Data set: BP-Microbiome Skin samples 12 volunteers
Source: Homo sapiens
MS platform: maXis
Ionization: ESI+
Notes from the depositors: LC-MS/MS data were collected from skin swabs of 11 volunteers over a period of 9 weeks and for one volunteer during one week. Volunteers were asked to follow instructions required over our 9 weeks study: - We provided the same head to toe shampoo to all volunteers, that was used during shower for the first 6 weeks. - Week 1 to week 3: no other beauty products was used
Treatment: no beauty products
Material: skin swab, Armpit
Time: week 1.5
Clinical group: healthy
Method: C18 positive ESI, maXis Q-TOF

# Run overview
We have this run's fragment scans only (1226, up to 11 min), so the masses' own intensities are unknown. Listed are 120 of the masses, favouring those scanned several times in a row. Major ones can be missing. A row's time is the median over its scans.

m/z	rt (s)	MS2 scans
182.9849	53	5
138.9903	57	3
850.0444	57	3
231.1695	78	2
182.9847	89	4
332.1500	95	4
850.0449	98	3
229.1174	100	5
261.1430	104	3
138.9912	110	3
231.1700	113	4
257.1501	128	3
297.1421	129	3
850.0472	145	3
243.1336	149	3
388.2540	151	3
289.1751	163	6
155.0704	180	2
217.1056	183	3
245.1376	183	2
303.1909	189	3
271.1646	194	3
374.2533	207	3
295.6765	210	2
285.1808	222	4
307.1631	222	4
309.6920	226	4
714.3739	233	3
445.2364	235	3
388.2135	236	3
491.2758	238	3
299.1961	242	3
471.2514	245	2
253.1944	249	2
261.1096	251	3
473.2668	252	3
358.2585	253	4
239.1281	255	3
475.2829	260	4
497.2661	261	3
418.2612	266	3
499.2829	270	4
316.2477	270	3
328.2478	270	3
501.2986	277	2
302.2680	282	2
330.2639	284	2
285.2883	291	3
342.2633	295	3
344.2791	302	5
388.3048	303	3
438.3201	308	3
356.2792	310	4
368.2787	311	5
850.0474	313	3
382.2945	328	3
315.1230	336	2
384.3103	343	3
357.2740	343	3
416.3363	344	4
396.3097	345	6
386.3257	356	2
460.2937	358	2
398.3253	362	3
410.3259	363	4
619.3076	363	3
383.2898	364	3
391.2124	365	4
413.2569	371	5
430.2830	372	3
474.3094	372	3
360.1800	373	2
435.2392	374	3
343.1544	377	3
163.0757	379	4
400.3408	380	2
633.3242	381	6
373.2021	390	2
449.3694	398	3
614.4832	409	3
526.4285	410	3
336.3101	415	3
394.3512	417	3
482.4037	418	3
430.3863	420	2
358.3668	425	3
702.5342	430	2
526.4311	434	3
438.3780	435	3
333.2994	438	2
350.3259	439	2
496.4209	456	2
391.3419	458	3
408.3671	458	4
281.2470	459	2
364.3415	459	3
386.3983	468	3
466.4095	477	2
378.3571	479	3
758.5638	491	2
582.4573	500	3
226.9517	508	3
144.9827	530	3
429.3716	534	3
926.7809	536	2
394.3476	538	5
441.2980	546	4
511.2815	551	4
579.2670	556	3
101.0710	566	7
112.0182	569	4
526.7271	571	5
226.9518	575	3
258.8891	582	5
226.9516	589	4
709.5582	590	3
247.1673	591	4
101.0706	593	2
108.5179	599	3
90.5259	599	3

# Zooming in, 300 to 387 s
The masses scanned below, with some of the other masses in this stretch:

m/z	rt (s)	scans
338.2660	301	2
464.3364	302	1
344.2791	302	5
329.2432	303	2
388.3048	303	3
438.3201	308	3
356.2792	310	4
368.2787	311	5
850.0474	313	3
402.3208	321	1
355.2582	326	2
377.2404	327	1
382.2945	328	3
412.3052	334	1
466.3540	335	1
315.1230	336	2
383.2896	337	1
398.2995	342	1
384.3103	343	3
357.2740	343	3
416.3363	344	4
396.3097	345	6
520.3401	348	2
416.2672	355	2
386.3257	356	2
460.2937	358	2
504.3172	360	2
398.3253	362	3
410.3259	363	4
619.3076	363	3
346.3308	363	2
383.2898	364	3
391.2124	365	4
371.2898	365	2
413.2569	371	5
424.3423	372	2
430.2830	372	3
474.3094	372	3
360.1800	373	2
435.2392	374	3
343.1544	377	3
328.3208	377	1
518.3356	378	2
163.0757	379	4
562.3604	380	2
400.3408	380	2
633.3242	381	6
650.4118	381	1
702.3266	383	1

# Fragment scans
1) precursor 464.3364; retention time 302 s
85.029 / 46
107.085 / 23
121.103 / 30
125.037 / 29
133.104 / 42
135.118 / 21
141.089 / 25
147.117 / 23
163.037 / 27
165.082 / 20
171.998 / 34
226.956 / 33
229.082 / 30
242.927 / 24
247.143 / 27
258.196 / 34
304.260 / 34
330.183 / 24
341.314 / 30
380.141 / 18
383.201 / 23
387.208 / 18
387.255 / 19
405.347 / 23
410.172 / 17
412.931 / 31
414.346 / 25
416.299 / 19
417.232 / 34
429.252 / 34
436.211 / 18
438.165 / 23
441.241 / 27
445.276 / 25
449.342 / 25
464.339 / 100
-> Ion formula probably C27H46NO5+. Some main peaks are unassigned, so the spectrum may be mixed.

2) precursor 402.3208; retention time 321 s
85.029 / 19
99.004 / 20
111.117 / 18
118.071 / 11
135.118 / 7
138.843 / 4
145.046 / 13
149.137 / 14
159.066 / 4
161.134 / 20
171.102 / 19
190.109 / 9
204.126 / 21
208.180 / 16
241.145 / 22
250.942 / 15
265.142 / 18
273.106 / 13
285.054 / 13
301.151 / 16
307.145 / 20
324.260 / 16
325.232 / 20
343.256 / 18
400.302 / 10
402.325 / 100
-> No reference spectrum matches. No confident formula. Low-mass fragments fit 135.118 C10H15+, 111.117 C8H15+, 85.029 C4H5O2+.

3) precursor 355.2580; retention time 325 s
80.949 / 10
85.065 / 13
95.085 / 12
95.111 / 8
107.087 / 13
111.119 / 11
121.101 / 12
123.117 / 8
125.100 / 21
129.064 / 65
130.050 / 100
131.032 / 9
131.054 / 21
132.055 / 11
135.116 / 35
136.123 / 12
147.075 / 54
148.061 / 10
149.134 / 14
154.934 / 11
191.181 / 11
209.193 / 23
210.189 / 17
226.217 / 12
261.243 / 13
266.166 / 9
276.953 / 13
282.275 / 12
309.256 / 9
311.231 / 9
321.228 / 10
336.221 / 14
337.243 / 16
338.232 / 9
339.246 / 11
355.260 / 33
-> Peaks explained: 147.075 C5H11N2O3+, 130.050 C5H8NO3+, 129.064 C5H9N2O2+. Tentatively the lipid FA 14:1 amide of glutamine (C19H34N2O4, [M+H]+).

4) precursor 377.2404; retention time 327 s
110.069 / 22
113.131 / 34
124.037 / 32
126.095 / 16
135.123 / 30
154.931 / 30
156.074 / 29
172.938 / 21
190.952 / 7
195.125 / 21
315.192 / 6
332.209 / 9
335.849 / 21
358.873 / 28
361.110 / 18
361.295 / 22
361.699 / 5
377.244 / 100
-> Appears at about the same time as scan 3, and the two masses fit one molecule, C19H34N2O4, as [M+H]+ there and [M+Na]+ here. That would make the ion C19H34N2NaO4+.

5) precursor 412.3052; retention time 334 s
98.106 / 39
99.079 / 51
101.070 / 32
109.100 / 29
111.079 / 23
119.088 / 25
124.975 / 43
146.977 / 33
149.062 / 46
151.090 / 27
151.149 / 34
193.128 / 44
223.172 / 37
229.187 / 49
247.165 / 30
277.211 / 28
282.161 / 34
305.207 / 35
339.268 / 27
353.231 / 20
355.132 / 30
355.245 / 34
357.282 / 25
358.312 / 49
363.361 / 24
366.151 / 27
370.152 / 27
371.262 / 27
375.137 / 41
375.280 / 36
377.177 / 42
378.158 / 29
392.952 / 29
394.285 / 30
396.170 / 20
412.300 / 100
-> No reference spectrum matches. No confident formula. Precursor loses C3H9N to 353.231. Low-mass fragments fit 151.149 C11H19+, 101.070 C4H9N2O+.

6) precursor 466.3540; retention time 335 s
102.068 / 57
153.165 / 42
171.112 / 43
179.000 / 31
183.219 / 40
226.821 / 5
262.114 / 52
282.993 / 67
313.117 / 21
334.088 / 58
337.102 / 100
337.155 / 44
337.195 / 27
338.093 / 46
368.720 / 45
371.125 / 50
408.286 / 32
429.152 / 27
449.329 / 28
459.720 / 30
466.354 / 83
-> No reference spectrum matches. No confident formula. Precursor loses NH3 to 449.329. Low-mass fragments fit 153.165 C11H21+.

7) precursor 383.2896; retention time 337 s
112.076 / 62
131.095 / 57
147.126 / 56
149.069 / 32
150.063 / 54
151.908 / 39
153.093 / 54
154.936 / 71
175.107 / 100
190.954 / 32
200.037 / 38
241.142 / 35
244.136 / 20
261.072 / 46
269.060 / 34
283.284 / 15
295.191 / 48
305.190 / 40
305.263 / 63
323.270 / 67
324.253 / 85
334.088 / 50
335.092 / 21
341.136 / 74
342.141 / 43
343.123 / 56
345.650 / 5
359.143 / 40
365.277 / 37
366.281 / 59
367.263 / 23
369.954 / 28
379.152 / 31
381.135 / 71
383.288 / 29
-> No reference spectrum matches. No confident formula. Precursor loses H2O to 365.277, C2H4O2 to 323.270.

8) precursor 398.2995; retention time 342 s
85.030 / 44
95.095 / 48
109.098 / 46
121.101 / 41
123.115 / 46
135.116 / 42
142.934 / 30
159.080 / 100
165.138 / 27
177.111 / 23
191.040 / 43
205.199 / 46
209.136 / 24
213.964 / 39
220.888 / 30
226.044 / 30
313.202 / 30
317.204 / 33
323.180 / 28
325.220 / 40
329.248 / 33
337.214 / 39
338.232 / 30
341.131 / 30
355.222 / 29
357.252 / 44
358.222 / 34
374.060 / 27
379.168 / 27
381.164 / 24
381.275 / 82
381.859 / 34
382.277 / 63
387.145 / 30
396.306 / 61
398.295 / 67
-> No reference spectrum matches. No confident formula. Low-mass fragments fit 121.101 C9H13+.

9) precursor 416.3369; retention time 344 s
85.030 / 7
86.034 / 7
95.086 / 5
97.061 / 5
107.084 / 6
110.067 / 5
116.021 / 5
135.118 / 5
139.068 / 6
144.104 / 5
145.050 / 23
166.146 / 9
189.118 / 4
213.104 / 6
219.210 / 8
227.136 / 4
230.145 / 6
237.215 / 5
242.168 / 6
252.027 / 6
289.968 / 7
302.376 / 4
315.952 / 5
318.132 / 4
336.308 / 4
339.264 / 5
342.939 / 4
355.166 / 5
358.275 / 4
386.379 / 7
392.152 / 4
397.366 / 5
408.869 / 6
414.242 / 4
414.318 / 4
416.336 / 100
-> Ion formula probably C23H46NO5+.

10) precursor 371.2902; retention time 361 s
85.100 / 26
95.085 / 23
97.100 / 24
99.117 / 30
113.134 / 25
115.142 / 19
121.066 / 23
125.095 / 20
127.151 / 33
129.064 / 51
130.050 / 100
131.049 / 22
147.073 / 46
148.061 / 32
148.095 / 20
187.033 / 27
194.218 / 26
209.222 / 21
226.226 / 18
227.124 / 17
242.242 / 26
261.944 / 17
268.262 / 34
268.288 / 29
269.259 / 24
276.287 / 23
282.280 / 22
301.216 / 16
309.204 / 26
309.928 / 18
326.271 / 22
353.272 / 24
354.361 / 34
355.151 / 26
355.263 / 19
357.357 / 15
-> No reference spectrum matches. No confident formula. Low-mass fragments fit 130.050 C5H8NO3+, 99.117 C7H15+, 97.100 C7H13+, 85.100 C6H13+.

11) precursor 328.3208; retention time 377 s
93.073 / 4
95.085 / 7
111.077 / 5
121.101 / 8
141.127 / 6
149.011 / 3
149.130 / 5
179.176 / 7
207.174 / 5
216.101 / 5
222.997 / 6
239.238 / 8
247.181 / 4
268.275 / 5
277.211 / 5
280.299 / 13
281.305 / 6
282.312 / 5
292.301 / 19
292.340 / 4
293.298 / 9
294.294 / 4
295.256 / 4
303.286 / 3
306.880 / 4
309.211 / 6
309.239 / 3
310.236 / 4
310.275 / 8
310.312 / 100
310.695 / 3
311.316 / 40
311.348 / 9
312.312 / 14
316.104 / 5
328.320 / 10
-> Likely formula C20H41NO2 ([M+H]+, ion C20H42NO2+).

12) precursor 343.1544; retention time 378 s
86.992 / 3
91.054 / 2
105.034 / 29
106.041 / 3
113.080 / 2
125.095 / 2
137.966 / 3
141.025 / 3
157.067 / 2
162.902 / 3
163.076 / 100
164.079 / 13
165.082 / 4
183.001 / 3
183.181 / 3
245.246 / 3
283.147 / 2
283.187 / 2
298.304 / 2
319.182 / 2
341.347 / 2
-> Tentatively Di(propylene glycol) dibenzoate, CC(COCC(C)OC(=O)c1ccccc1)OC(=O)c1ccccc1 (C20H22O5, [M+H]+). This scan alone may not settle the call.
Structure candidates for C20H22O5 [M+H]+, most likely first:
- 0.55 Di(propylene glycol) dibenzoate, CC(COCC(C)OC(=O)c1ccccc1)OC(=O)c1ccccc1
- 0.07 2-(2-benzoyloxypropoxy)propyl benzoate, CC(COC(=O)c1ccccc1)OCC(C)OC(=O)c1ccccc1
- 0.05 3-(3-benzoyloxypropoxy)propyl benzoate, O=C(OCCCOCCCOC(=O)c1ccccc1)c1ccccc1
- 0.33 other

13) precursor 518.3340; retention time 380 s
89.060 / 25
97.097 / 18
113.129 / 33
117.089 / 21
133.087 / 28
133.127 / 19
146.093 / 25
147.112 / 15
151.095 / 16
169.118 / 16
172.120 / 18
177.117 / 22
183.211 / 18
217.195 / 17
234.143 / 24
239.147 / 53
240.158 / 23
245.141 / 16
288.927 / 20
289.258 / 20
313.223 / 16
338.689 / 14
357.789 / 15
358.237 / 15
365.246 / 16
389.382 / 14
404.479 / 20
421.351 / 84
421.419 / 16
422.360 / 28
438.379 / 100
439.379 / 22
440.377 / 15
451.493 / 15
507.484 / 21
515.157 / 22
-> Ion formula probably C26H48NO9+. The call may need more than this one scan. Some main peaks are unassigned, so the spectrum may be mixed.

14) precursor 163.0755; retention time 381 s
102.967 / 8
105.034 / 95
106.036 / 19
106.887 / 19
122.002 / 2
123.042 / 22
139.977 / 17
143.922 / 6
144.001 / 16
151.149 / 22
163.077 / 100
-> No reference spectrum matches. Candidate ion formulas, none certain: C10H11O2+, score 0.66.

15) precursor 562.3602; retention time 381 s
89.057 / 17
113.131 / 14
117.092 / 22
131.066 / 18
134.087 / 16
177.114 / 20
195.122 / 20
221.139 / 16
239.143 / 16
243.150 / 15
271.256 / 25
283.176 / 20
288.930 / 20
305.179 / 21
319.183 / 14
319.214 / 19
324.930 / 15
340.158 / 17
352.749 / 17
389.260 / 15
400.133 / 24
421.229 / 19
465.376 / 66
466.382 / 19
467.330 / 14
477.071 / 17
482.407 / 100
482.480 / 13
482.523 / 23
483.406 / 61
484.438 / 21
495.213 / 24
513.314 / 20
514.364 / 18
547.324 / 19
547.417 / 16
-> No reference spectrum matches. No confident formula. Low-mass fragments fit 117.092 C6H13O2+, 113.131 C8H17+.

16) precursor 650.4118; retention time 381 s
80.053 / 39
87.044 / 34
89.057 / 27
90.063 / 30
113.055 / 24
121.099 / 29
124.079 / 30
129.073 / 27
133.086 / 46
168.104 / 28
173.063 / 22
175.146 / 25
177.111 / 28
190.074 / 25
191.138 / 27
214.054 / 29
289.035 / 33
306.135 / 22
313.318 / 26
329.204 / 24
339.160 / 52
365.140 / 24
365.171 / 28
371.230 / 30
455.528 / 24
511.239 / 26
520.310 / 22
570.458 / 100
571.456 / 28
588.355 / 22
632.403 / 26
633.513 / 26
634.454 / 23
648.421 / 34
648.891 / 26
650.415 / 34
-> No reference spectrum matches. No confident formula. Precursor loses H2O to 632.403, SO3 to 570.458. Low-mass fragments fit 87.044 C4H7O2+.

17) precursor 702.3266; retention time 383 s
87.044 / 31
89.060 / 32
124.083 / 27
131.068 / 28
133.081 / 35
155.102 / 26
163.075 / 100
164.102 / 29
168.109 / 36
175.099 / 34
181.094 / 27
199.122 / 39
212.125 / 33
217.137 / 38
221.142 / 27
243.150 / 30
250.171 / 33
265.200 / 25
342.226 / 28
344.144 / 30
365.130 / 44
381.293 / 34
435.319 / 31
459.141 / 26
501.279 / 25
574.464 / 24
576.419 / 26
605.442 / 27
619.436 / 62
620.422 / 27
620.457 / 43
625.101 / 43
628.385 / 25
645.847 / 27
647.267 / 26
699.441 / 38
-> Ion formula probably C40H48NO10+. This ion alone may not settle the call.

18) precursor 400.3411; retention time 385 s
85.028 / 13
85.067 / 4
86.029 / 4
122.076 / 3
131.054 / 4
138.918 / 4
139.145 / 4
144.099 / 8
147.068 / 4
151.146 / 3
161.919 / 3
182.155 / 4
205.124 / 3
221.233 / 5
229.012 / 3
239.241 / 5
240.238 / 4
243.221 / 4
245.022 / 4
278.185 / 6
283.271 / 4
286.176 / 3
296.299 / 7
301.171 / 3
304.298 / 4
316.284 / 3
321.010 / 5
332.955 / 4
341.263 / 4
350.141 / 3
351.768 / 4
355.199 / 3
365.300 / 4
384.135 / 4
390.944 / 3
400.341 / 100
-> Peaks explained: 316.284 C18H38NO3+, 304.298 C21H38N+, 182.155 C11H20NO+, 85.028 C4H5O2+. Ion formula probably C23H46NO4+.

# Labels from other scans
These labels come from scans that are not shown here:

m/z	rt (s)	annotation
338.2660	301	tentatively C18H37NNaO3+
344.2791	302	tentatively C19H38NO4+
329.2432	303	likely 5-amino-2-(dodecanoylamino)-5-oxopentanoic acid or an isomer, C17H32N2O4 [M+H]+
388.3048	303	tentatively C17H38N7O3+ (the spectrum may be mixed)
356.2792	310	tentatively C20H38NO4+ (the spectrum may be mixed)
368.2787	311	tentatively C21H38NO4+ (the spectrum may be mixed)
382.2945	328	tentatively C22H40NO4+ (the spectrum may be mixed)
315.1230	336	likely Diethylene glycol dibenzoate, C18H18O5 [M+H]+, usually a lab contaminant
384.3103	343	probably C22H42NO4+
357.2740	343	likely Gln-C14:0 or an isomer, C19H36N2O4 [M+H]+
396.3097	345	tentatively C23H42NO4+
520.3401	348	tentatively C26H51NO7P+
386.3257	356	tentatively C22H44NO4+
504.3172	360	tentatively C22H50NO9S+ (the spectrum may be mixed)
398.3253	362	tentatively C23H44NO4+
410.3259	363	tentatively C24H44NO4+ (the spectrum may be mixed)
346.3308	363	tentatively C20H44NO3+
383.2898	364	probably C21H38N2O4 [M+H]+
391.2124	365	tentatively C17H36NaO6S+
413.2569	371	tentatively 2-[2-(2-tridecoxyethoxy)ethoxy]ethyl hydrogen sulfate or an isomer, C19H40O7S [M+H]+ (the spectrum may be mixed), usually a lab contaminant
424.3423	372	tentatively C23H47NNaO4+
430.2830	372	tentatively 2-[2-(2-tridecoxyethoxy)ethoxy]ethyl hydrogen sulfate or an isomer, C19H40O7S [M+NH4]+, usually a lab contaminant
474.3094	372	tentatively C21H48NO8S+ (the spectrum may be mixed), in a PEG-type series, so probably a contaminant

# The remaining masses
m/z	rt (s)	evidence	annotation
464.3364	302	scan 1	tentatively C27H46NO5+ (the spectrum may be mixed)
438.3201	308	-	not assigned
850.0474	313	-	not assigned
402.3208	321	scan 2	not assigned
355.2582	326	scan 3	tentatively FA 14:1 amide of glutamine, C19H34N2O4 [M+H]+
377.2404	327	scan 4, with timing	probably [M+Na]+ of the molecule that gives 355.2582 (tentatively FA 14:1 amide of glutamine)
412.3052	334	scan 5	not assigned
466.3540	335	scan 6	not assigned
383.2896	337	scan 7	not assigned
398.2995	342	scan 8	not assigned
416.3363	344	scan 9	tentatively C23H46NO5+
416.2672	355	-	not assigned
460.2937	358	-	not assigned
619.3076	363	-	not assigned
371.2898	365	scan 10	not assigned
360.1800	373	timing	probably [M+NH4]+ of the molecule that gives 343.1544 (tentatively Di(propylene glycol) dibenzoate), usually a lab contaminant
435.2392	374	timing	probably [M+Na]+ of the molecule that gives 413.2569 (C19H40O7S), usually a lab contaminant
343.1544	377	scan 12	tentatively Di(propylene glycol) dibenzoate, C20H22O5 [M+H]+, usually a lab contaminant
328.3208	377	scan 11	probably C20H41NO2 [M+H]+
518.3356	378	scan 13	tentatively C26H48NO9+ (the spectrum may be mixed), in a PEG-type series, so probably a contaminant
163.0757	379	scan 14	not assigned
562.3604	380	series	probably a PEG-type polymer or detergent, one of a series with steps of C2H4O
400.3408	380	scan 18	tentatively C23H46NO4+
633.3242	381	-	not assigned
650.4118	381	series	probably a PEG-type polymer or detergent, one of a series with steps of C2H4O
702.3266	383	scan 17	tentatively C40H48NO10+

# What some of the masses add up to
- At 326 s, 2 masses probably come from one molecule, tentatively FA 14:1 amide of glutamine (C19H34N2O4): 355.2582 [M+H]+ and 377.2404 [M+Na]+.
- At 371 s, 2 masses probably come from one molecule, tentatively 2-[2-(2-tridecoxyethoxy)ethoxy]ethyl hydrogen sulfate or an isomer (C19H40O7S), usually a lab contaminant: 413.2569 [M+H]+ and 435.2392 [M+Na]+.
- At 377 s, 2 masses probably come from one molecule, tentatively Di(propylene glycol) dibenzoate (C20H22O5), usually a lab contaminant: 343.1544 [M+H]+ and 360.1800 [M+NH4]+.